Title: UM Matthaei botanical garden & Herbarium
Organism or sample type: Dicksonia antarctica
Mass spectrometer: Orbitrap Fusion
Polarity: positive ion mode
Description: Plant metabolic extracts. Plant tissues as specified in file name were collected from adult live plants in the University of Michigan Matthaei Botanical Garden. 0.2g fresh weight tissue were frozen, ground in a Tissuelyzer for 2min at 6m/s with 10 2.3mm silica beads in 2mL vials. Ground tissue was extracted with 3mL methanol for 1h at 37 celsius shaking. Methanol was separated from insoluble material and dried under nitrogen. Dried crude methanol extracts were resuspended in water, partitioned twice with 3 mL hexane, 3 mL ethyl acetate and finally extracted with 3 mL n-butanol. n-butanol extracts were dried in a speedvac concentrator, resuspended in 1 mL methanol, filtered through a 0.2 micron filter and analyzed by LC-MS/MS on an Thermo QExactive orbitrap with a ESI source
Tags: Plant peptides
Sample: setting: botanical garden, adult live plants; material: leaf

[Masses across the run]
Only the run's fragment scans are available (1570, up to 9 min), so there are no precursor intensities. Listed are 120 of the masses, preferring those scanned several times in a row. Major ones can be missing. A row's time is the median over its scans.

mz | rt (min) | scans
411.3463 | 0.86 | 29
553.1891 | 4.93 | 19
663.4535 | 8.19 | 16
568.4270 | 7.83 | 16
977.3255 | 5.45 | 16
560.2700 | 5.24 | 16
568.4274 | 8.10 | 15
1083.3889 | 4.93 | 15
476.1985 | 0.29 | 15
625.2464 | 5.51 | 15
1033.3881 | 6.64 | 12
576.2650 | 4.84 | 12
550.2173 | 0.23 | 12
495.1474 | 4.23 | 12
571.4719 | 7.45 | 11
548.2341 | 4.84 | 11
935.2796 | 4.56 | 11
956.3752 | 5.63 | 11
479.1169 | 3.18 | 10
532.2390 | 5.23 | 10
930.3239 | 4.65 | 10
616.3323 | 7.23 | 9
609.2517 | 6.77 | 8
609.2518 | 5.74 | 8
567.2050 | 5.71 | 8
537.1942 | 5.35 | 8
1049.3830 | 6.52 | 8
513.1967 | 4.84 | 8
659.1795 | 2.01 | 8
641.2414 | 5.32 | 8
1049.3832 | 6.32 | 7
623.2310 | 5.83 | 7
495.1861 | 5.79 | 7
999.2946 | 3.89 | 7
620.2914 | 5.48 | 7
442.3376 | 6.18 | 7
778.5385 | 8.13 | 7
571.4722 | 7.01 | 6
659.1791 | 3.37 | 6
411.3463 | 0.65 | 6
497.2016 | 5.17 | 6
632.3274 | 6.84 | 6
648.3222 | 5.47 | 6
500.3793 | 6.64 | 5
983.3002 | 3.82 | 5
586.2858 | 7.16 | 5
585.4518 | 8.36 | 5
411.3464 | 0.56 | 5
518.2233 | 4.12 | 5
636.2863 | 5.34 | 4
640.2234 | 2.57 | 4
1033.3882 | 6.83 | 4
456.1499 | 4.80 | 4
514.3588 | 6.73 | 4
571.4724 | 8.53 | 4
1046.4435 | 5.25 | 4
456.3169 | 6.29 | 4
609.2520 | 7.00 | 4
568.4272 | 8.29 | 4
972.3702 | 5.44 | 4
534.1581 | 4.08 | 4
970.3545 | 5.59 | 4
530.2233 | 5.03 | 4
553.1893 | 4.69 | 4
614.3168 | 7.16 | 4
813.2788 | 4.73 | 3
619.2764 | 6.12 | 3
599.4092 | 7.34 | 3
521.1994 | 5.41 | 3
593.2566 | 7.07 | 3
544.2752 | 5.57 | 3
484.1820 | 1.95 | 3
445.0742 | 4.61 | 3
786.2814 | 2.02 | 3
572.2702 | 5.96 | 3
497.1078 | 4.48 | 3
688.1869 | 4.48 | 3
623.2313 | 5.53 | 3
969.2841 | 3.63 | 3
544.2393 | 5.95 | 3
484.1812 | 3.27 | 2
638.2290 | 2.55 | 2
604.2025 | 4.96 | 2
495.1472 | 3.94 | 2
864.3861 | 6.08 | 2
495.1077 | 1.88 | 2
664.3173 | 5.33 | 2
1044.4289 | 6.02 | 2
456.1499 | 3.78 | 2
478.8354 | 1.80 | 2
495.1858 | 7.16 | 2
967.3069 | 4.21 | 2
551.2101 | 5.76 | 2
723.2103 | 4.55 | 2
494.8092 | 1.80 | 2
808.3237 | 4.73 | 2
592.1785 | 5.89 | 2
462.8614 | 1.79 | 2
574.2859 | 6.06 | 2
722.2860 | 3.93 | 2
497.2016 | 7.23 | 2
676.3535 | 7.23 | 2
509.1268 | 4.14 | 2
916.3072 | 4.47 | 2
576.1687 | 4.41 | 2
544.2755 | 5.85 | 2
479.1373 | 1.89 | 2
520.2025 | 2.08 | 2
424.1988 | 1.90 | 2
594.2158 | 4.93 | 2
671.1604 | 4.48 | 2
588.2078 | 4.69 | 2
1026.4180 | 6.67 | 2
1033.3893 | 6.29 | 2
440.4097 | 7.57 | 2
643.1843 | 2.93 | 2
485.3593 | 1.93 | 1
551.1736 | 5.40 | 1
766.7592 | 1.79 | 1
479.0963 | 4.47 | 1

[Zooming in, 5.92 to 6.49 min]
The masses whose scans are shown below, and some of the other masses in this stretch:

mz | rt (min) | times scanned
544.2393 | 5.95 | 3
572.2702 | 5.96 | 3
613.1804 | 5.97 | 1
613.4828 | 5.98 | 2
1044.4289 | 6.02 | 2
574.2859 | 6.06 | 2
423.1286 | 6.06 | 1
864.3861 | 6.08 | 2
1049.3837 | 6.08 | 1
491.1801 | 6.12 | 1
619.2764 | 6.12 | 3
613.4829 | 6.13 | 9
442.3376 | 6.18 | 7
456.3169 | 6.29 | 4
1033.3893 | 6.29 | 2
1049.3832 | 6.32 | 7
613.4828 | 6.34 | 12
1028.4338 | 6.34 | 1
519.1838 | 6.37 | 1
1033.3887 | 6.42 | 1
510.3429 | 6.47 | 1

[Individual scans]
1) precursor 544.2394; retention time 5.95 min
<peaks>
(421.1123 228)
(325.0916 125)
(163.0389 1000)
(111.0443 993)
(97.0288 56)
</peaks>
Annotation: C25H38NO12+; most likely C25H34O12 as [M+NH4]+. No structure assigned.
Peak assignments: 97.0288: C5H5O2+ | 111.0443: C6H7O2+ | 325.0916: C15H17O8+

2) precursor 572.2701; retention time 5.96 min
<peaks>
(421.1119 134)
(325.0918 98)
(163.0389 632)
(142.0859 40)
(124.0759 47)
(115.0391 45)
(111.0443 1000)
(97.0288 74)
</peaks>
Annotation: Ion formula probably C25H43NNaO12+. Another ion of the same compound would help confirm this.
Peak assignments: 97.0288: C5H5O2+ | 111.0443: C6H7O2+ | 115.0391: C5H7O3+ | 124.0759: C7H10NO+ | 142.0859: C7H12NO2+

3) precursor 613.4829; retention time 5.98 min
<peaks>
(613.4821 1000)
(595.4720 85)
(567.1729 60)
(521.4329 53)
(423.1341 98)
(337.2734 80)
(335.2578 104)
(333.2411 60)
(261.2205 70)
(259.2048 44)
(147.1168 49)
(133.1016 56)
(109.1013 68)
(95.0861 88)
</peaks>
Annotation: C39H65O5+; most likely C39H64O5 as [M+H]+. No structure assigned.
Peak assignments: 95.0861: C7H11+ | 109.1013: C8H13+ | 133.1016: C10H13+ | 147.1168: C11H15+ | 259.2048: C18H27O+ | 261.2205: C18H29O+ | 333.2411: C21H33O3+ | 335.2578: C21H35O3+ | 337.2734: C21H37O3+ | 595.4720: C39H63O4+ loss of H2O | 613.4821: precursor

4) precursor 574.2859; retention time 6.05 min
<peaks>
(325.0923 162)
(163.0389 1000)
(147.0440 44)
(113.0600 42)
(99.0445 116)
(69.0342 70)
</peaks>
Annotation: Ranked ion formulas (unconfirmed): C27H44NO12+ 0.85. If right, neutral C27H40O12, [M+NH4]+. If C27H44NO12+: assigned ions: 325.0923 C15H17O8+, 147.0440 C9H7O2+, 113.0600 C6H9O2+, 99.0445 C5H7O2+, 69.0342 C4H5O+.

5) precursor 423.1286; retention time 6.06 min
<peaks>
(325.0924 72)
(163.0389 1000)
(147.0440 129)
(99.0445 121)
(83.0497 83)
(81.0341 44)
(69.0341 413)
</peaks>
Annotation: Ion formula C20H23O10+; adduct and structure open.
Peak assignments: 69.0341: C4H5O+ | 81.0341: C5H5O+ | 83.0497: C5H7O+ | 99.0445: C5H7O2+ | 147.0440: C9H7O2+ | 325.0924: C15H17O8+ loss of C5H6O2

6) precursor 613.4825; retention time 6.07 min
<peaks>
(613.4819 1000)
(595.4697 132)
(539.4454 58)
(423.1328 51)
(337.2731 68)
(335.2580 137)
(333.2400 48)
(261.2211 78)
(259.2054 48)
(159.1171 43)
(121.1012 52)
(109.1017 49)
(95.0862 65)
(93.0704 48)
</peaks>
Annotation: Ion formula C39H65O5+; adduct and structure open. Likely class: Glycerolipids.
Peak assignments: 93.0704: C7H9+ | 95.0862: C7H11+ | 109.1017: C8H13+ | 121.1012: C9H13+ | 159.1171: C12H15+ | 259.2054: C18H27O+ | 261.2211: C18H29O+ | 335.2580: C21H35O3+ | 337.2731: C21H37O3+ | 539.4454: C36H59O3+ loss of C3H6O2 | 595.4697: C39H63O4+ loss of H2O | 613.4819: precursor

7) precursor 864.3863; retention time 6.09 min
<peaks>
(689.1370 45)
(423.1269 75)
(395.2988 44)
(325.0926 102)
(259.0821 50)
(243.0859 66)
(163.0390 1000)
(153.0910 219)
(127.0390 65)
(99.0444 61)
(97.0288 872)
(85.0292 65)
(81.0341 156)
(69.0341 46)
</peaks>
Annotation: By mass alone: 99.0444 C5H7O2+, 97.0288 C5H5O2+, 85.0292 C4H5O2+, 81.0341 C5H5O+.

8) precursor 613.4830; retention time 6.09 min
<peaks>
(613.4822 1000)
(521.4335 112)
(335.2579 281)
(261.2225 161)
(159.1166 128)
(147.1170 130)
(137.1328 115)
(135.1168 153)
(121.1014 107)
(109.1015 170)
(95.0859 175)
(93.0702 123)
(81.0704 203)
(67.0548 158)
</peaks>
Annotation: Ion formula C39H65O5+; adduct and structure open. Likely class: Glycerolipids.
Peak assignments: 67.0548: C5H7+ | 81.0704: C6H9+ | 93.0702: C7H9+ | 95.0859: C7H11+ | 109.1015: C8H13+ | 121.1014: C9H13+ | 135.1168: C10H15+ | 137.1328: C10H17+ | 147.1170: C11H15+ | 159.1166: C12H15+ | 261.2225: C18H29O+ | 335.2579: C21H35O3+ | 521.4335: C36H57O2+ loss of C3H8O3 | 613.4822: precursor

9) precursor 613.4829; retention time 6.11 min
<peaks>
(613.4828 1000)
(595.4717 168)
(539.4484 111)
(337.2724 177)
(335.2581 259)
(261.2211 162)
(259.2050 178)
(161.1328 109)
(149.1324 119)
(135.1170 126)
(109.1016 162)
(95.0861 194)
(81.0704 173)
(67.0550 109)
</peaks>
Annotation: Ion formula C39H65O5+; adduct and structure open. Likely class: Glycerolipids.
Peak assignments: 67.0550: C5H7+ | 81.0704: C6H9+ | 95.0861: C7H11+ | 109.1016: C8H13+ | 135.1170: C10H15+ | 149.1324: C11H17+ | 161.1328: C12H17+ | 259.2050: C18H27O+ | 261.2211: C18H29O+ | 335.2581: C21H35O3+ | 337.2724: C21H37O3+ | 539.4484: C36H59O3+ loss of C3H6O2 | 595.4717: C39H63O4+ loss of H2O | 613.4828: precursor

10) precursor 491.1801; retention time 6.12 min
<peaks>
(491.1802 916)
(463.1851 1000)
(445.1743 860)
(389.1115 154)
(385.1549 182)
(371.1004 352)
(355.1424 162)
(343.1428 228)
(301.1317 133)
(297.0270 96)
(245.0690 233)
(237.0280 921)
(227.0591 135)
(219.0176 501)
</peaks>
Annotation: Ion formula probably C25H28N2NaO7+. Another ion of the same compound would help confirm this.
Peak assignments: 227.0591: C14H8N2Na+ | 237.0280: C11H6N2NaO3+ | 245.0690: C14H10N2NaO+ | 301.1317: C18H18N2NaO+ loss of C7H10O6 | 355.1424: C21H20N2NaO2+ loss of C4H8O5 | 371.1004: C20H16N2NaO4+ loss of C5H12O3 | 385.1549: C24H21N2O3+ | 389.1115: C20H18N2NaO5+ loss of C5H10O2 | 445.1743: C24H26N2NaO5+ loss of CH2O2 | 463.1851: C24H28N2NaO6+ loss of CO | 491.1802: precursor

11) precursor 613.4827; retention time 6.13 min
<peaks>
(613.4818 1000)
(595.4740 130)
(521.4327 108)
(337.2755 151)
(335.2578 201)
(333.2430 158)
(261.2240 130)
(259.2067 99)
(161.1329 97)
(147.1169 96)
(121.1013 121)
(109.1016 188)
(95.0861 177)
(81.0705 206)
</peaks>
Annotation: Ion formula C39H65O5+; adduct and structure open. Likely class: Glycerolipids.
Peak assignments: 81.0705: C6H9+ | 95.0861: C7H11+ | 109.1016: C8H13+ | 121.1013: C9H13+ | 147.1169: C11H15+ | 161.1329: C12H17+ | 259.2067: C18H27O+ | 333.2430: C21H33O3+ | 335.2578: C21H35O3+ | 337.2755: C21H37O3+ | 595.4740: C39H63O4+ loss of H2O | 613.4818: precursor

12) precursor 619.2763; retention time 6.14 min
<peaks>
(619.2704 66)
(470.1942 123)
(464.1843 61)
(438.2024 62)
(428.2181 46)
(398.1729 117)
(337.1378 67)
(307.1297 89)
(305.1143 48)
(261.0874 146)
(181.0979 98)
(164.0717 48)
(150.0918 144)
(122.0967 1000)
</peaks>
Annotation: C33H39N4O8+; most likely C33H38N4O8 as [M+H]+. No structure assigned.
Peak assignments: 122.0967: C8H12N+ | 150.0918: C9H12NO+ | 164.0717: C9H10NO2+ | 181.0979: C9H13N2O2+ | 261.0874: C13H13N2O4+ | 305.1143: C15H17N2O5+ | 307.1297: C15H19N2O5+ | 428.2181: C23H30N3O5+ loss of C10H9NO3 | 438.2024: C24H28N3O5+ loss of C9H11NO3 | 619.2704: precursor

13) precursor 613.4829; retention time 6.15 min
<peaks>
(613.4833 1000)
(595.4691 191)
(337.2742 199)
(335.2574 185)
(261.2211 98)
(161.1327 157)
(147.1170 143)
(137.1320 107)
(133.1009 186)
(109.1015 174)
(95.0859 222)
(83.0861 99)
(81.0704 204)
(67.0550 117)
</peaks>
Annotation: Ion formula C39H65O5+; adduct and structure open.
Peak assignments: 67.0550: C5H7+ | 81.0704: C6H9+ | 83.0861: C6H11+ | 95.0859: C7H11+ | 109.1015: C8H13+ | 133.1009: C10H13+ | 137.1320: C10H17+ | 147.1170: C11H15+ | 161.1327: C12H17+ | 261.2211: C18H29O+ | 335.2574: C21H35O3+ | 337.2742: C21H37O3+ | 613.4833: precursor

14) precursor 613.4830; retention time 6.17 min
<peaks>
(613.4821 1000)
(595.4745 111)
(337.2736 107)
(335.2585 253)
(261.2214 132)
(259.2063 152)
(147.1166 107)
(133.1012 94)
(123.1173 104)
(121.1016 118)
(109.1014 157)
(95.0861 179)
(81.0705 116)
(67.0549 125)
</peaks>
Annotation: Ion formula C39H65O5+; adduct and structure open. Likely class: Glycerolipids.
Peak assignments: 67.0549: C5H7+ | 81.0705: C6H9+ | 95.0861: C7H11+ | 109.1014: C8H13+ | 121.1016: C9H13+ | 123.1173: C9H15+ | 133.1012: C10H13+ | 147.1166: C11H15+ | 259.2063: C18H27O+ | 261.2214: C18H29O+ | 335.2585: C21H35O3+ | 337.2736: C21H37O3+ | 595.4745: C39H63O4+ loss of H2O | 613.4821: precursor

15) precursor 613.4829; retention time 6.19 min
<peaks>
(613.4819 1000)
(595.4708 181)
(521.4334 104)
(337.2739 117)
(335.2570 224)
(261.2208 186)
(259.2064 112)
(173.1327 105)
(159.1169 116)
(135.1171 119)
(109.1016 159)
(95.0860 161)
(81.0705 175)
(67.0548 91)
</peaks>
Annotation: Ion formula C39H65O5+; adduct and structure open. Likely class: Glycerolipids.
Peak assignments: 67.0548: C5H7+ | 81.0705: C6H9+ | 95.0860: C7H11+ | 109.1016: C8H13+ | 135.1171: C10H15+ | 159.1169: C12H15+ | 173.1327: C13H17+ | 259.2064: C18H27O+ | 261.2208: C18H29O+ | 335.2570: C21H35O3+ | 337.2739: C21H37O3+ | 521.4334: C36H57O2+ loss of C3H8O3 | 595.4708: C39H63O4+ loss of H2O | 613.4819: precursor

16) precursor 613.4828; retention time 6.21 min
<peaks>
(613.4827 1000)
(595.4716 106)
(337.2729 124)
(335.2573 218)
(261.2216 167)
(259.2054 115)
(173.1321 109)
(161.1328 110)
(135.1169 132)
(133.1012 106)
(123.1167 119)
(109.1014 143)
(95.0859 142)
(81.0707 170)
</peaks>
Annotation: Ion formula C39H65O5+; adduct and structure open. Likely class: Glycerolipids.
Peak assignments: 81.0707: C6H9+ | 95.0859: C7H11+ | 109.1014: C8H13+ | 123.1167: C9H15+ | 133.1012: C10H13+ | 135.1169: C10H15+ | 161.1328: C12H17+ | 173.1321: C13H17+ | 259.2054: C18H27O+ | 261.2216: C18H29O+ | 335.2573: C21H35O3+ | 337.2729: C21H37O3+ | 595.4716: C39H63O4+ loss of H2O | 613.4827: precursor

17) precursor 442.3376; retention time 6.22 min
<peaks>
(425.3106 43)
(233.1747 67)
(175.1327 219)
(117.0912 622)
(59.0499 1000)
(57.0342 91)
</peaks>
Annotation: Likely PPG (7), CC(O)COC(C)COC(C)COC(C)COC(C)COC(C)COC(C)CO (C21H44O8, [M+NH4]+). Likely class: Organooxygen compounds.
Candidates for C21H44O8 [M+NH4]+, with the chance of each: 0.86 PPG (7), CC(O)COC(C)COC(C)COC(C)COC(C)COC(C)COC(C)CO | 0.03 CC(O)COCC(C)OCC(C)OCC(C)OCC(C)OCC(C)OCC(C)O | 0.11 something else
Peak assignments: 57.0342: C3H5O+ | 59.0499: C3H7O+ | 117.0912: C6H13O2+ | 175.1327: C9H19O3+ | 233.1747: C12H25O4+ | 425.3106: C21H45O8+ loss of NH3

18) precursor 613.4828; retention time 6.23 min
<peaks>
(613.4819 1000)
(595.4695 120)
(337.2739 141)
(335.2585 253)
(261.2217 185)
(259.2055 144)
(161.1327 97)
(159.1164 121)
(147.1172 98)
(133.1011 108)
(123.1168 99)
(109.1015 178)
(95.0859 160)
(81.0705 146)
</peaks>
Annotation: Ion formula C39H65O5+; adduct and structure open. Likely class: Glycerolipids.
Peak assignments: 81.0705: C6H9+ | 95.0859: C7H11+ | 109.1015: C8H13+ | 123.1168: C9H15+ | 133.1011: C10H13+ | 147.1172: C11H15+ | 159.1164: C12H15+ | 161.1327: C12H17+ | 259.2055: C18H27O+ | 261.2217: C18H29O+ | 335.2585: C21H35O3+ | 337.2739: C21H37O3+ | 595.4695: C39H63O4+ loss of H2O | 613.4819: precursor

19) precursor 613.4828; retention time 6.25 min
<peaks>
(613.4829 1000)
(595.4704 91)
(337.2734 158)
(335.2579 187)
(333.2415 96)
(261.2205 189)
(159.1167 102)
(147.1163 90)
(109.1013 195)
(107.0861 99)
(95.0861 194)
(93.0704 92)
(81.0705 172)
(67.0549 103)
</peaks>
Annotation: Ion formula C39H65O5+; adduct and structure open. Likely class: Glycerolipids.
Peak assignments: 67.0549: C5H7+ | 81.0705: C6H9+ | 93.0704: C7H9+ | 95.0861: C7H11+ | 107.0861: C8H11+ | 109.1013: C8H13+ | 147.1163: C11H15+ | 159.1167: C12H15+ | 261.2205: C18H29O+ | 333.2415: C21H33O3+ | 335.2579: C21H35O3+ | 337.2734: C21H37O3+ | 595.4704: C39H63O4+ loss of H2O | 613.4829: precursor

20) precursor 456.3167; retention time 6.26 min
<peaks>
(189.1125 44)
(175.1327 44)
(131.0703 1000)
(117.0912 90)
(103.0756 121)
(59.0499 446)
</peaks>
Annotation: C21H46NO9+; most likely C21H42O9 as [M+NH4]+. No structure assigned. Likely class: Organooxygen compounds.
Candidates for C21H42O9 [M+NH4]+, with the chance of each: 0.15 CC(O)COC(C)COC(C)COC(C)COC(C)COC(C)COC(C)C(=O)O (in silico) | 0.05 CC(O)COC(C)COC(C)COC(C)COC(C)COC(C)COCCC(=O)O | 0.80 something else
Peak assignments: 59.0499: C3H7O+ | 103.0756: C5H11O2+ | 117.0912: C6H13O2+ | 131.0703: C6H11O3+ | 175.1327: C9H19O3+ | 189.1125: C9H17O4+

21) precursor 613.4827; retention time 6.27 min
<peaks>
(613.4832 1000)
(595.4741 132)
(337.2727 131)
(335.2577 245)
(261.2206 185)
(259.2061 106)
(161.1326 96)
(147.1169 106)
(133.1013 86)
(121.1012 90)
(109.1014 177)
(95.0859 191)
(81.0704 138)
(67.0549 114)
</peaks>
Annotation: Ion formula C39H65O5+; adduct and structure open. Likely class: Glycerolipids.
Peak assignments: 67.0549: C5H7+ | 81.0704: C6H9+ | 95.0859: C7H11+ | 109.1014: C8H13+ | 121.1012: C9H13+ | 133.1013: C10H13+ | 147.1169: C11H15+ | 161.1326: C12H17+ | 259.2061: C18H27O+ | 261.2206: C18H29O+ | 335.2577: C21H35O3+ | 337.2727: C21H37O3+ | 595.4741: C39H63O4+ loss of H2O | 613.4832: precursor

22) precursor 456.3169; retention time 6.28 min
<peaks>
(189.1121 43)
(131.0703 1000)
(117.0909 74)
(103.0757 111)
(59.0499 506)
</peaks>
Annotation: C21H46NO9+; most likely C21H42O9 as [M+NH4]+. No structure assigned. Likely class: Organooxygen compounds.
Candidates for C21H42O9 [M+NH4]+, with the chance of each: 0.15 CC(O)COC(C)COC(C)COC(C)COC(C)COC(C)COC(C)C(=O)O (in silico) | 0.05 CC(O)COC(C)COC(C)COC(C)COC(C)COC(C)COCCC(=O)O | 0.80 something else
Peak assignments: 59.0499: C3H7O+ | 103.0757: C5H11O2+ | 117.0909: C6H13O2+ | 131.0703: C6H11O3+ | 189.1121: C9H17O4+

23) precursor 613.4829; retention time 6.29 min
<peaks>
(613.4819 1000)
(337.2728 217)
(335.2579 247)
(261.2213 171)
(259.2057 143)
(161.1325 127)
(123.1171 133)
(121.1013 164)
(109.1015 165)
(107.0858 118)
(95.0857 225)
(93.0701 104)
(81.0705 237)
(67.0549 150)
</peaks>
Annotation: Ion formula C39H65O5+; adduct and structure open. Likely class: Glycerolipids.
Peak assignments: 67.0549: C5H7+ | 81.0705: C6H9+ | 93.0701: C7H9+ | 95.0857: C7H11+ | 107.0858: C8H11+ | 109.1015: C8H13+ | 121.1013: C9H13+ | 123.1171: C9H15+ | 161.1325: C12H17+ | 259.2057: C18H27O+ | 261.2213: C18H29O+ | 335.2579: C21H35O3+ | 337.2728: C21H37O3+ | 613.4819: precursor

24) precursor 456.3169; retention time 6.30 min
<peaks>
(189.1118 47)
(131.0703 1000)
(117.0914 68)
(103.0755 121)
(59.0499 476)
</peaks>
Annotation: C21H46NO9+; most likely C21H42O9 as [M+NH4]+. No structure assigned. Likely class: Organooxygen compounds.
Candidates for C21H42O9 [M+NH4]+, with the chance of each: 0.15 CC(O)COC(C)COC(C)COC(C)COC(C)COC(C)COC(C)C(=O)O (in silico) | 0.05 CC(O)COC(C)COC(C)COC(C)COC(C)COC(C)COCCC(=O)O | 0.80 something else
Peak assignments: 59.0499: C3H7O+ | 103.0755: C5H11O2+ | 117.0914: C6H13O2+ | 131.0703: C6H11O3+ | 189.1118: C9H17O4+

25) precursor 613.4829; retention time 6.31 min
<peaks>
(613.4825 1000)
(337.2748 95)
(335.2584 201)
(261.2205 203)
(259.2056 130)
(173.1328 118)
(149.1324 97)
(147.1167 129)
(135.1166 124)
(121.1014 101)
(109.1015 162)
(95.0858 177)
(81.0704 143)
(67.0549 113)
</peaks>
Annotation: Ion formula C39H65O5+; adduct and structure open. Likely class: Glycerolipids.
Peak assignments: 67.0549: C5H7+ | 81.0704: C6H9+ | 95.0858: C7H11+ | 109.1015: C8H13+ | 121.1014: C9H13+ | 135.1166: C10H15+ | 147.1167: C11H15+ | 149.1324: C11H17+ | 173.1328: C13H17+ | 259.2056: C18H27O+ | 261.2205: C18H29O+ | 335.2584: C21H35O3+ | 337.2748: C21H37O3+ | 613.4825: precursor

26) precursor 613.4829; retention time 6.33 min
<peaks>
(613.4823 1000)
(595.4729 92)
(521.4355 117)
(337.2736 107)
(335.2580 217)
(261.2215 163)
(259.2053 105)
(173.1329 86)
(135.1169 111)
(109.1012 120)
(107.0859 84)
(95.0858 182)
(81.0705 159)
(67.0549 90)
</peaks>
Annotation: Ion formula C39H65O5+; adduct and structure open. Likely class: Glycerolipids.
Peak assignments: 67.0549: C5H7+ | 81.0705: C6H9+ | 95.0858: C7H11+ | 107.0859: C8H11+ | 109.1012: C8H13+ | 135.1169: C10H15+ | 173.1329: C13H17+ | 259.2053: C18H27O+ | 261.2215: C18H29O+ | 335.2580: C21H35O3+ | 337.2736: C21H37O3+ | 521.4355: C36H57O2+ loss of C3H8O3 | 595.4729: C39H63O4+ loss of H2O | 613.4823: precursor

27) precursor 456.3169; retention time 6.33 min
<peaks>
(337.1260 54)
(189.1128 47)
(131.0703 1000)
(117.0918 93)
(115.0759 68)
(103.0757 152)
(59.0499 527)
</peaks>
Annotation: C21H46NO9+; most likely C21H42O9 as [M+NH4]+. No structure assigned. Likely class: Organooxygen compounds.
Candidates for C21H42O9 [M+NH4]+, with the chance of each: 0.15 CC(O)COC(C)COC(C)COC(C)COC(C)COC(C)COC(C)C(=O)O (in silico) | 0.05 CC(O)COC(C)COC(C)COC(C)COC(C)COC(C)COCCC(=O)O | 0.80 something else
Peak assignments: 59.0499: C3H7O+ | 103.0757: C5H11O2+ | 115.0759: C6H11O2+ | 117.0918: C6H13O2+ | 131.0703: C6H11O3+ | 189.1128: C9H17O4+

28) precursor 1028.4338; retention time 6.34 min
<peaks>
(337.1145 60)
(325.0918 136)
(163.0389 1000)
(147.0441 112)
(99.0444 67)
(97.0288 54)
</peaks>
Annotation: By mass alone: 99.0444 C5H7O2+, 97.0288 C5H5O2+.

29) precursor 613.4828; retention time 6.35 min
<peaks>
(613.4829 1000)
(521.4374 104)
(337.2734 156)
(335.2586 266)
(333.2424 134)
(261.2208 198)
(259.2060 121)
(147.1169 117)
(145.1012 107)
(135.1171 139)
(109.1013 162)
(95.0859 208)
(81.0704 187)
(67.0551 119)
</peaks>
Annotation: Ion formula C39H65O5+; adduct and structure open. Likely class: Glycerolipids.
Peak assignments: 67.0551: C5H7+ | 81.0704: C6H9+ | 95.0859: C7H11+ | 109.1013: C8H13+ | 135.1171: C10H15+ | 145.1012: C11H13+ | 147.1169: C11H15+ | 259.2060: C18H27O+ | 261.2208: C18H29O+ | 333.2424: C21H33O3+ | 335.2586: C21H35O3+ | 337.2734: C21H37O3+ | 521.4374: C36H57O2+ loss of C3H8O3 | 613.4829: precursor

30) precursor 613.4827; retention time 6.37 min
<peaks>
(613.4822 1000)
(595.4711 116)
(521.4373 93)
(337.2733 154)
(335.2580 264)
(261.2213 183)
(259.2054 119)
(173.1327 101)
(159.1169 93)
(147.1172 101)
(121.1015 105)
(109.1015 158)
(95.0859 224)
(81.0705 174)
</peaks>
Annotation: Ion formula C39H65O5+; adduct and structure open. Likely class: Glycerolipids.
Peak assignments: 81.0705: C6H9+ | 95.0859: C7H11+ | 109.1015: C8H13+ | 121.1015: C9H13+ | 147.1172: C11H15+ | 159.1169: C12H15+ | 173.1327: C13H17+ | 259.2054: C18H27O+ | 261.2213: C18H29O+ | 335.2580: C21H35O3+ | 337.2733: C21H37O3+ | 521.4373: C36H57O2+ loss of C3H8O3 | 595.4711: C39H63O4+ loss of H2O | 613.4822: precursor

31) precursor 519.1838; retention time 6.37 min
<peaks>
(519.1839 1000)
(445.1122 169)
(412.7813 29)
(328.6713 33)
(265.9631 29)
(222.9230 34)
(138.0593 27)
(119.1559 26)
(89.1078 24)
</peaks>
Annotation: Ion formula C24H32NaO11+; adduct and structure open. A better scan would help confirm this.

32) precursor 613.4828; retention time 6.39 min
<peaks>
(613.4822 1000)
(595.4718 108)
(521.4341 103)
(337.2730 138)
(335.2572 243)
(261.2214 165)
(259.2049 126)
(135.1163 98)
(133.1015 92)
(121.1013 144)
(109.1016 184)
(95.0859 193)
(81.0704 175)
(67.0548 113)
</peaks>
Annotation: Ion formula C39H65O5+; adduct and structure open. Likely class: Glycerolipids.
Peak assignments: 67.0548: C5H7+ | 81.0704: C6H9+ | 95.0859: C7H11+ | 109.1016: C8H13+ | 121.1013: C9H13+ | 133.1015: C10H13+ | 135.1163: C10H15+ | 259.2049: C18H27O+ | 261.2214: C18H29O+ | 335.2572: C21H35O3+ | 337.2730: C21H37O3+ | 521.4341: C36H57O2+ loss of C3H8O3 | 595.4718: C39H63O4+ loss of H2O | 613.4822: precursor

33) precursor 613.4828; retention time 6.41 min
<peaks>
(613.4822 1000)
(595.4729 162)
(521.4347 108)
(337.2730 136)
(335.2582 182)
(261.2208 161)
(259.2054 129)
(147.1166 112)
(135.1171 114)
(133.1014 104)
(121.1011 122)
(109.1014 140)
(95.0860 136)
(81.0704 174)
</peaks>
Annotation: Ion formula C39H65O5+; adduct and structure open. Likely class: Glycerolipids.
Peak assignments: 81.0704: C6H9+ | 95.0860: C7H11+ | 109.1014: C8H13+ | 121.1011: C9H13+ | 133.1014: C10H13+ | 135.1171: C10H15+ | 147.1166: C11H15+ | 259.2054: C18H27O+ | 261.2208: C18H29O+ | 335.2582: C21H35O3+ | 337.2730: C21H37O3+ | 521.4347: C36H57O2+ loss of C3H8O3 | 595.4729: C39H63O4+ loss of H2O | 613.4822: precursor

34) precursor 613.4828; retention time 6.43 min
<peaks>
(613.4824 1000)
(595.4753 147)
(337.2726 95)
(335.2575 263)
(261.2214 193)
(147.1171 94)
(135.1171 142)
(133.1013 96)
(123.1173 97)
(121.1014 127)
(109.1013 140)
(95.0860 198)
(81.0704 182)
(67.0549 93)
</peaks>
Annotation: Ion formula C39H65O5+; adduct and structure open. Likely class: Glycerolipids.
Peak assignments: 67.0549: C5H7+ | 81.0704: C6H9+ | 95.0860: C7H11+ | 109.1013: C8H13+ | 121.1014: C9H13+ | 123.1173: C9H15+ | 133.1013: C10H13+ | 135.1171: C10H15+ | 147.1171: C11H15+ | 261.2214: C18H29O+ | 335.2575: C21H35O3+ | 337.2726: C21H37O3+ | 595.4753: C39H63O4+ loss of H2O | 613.4824: precursor

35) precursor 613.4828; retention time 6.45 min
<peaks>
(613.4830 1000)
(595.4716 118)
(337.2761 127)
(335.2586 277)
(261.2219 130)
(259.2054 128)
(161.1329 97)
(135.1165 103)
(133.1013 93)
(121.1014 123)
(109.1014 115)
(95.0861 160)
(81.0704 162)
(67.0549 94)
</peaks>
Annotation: Ion formula C39H65O5+; adduct and structure open. Likely class: Glycerolipids.
Peak assignments: 67.0549: C5H7+ | 81.0704: C6H9+ | 95.0861: C7H11+ | 109.1014: C8H13+ | 121.1014: C9H13+ | 133.1013: C10H13+ | 135.1165: C10H15+ | 161.1329: C12H17+ | 259.2054: C18H27O+ | 261.2219: C18H29O+ | 335.2586: C21H35O3+ | 595.4716: C39H63O4+ loss of H2O | 613.4830: precursor

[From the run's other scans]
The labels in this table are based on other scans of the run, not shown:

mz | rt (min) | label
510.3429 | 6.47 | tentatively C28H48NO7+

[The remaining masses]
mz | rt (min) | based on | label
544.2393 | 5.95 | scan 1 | probably C25H34O12 [M+NH4]+
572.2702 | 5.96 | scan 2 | tentatively C25H43NNaO12+
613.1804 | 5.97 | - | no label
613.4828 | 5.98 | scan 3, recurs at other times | probably C39H64O5 [M+H]+ (perhaps background, or a peak's tail)
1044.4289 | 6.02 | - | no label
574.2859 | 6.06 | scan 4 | no label
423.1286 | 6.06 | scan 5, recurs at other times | C20H23O10+ (perhaps background, or a peak's tail)
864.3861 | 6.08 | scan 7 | no label
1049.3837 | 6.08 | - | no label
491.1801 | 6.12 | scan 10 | tentatively C25H28N2NaO7+
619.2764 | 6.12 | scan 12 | probably C33H38N4O8 [M+H]+
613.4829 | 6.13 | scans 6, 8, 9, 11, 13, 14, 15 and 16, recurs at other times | C39H65O5+ (perhaps background, or a peak's tail)
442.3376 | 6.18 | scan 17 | likely PPG (7), C21H44O8 [M+NH4]+, usually a lab contaminant
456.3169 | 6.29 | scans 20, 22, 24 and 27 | probably C21H42O9 [M+NH4]+
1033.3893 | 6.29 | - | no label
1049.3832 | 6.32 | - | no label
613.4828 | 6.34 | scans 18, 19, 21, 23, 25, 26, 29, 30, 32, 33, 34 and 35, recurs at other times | C39H65O5+ (perhaps background, or a peak's tail)
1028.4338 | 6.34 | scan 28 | no label
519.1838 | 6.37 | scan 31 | probably C24H32NaO11+
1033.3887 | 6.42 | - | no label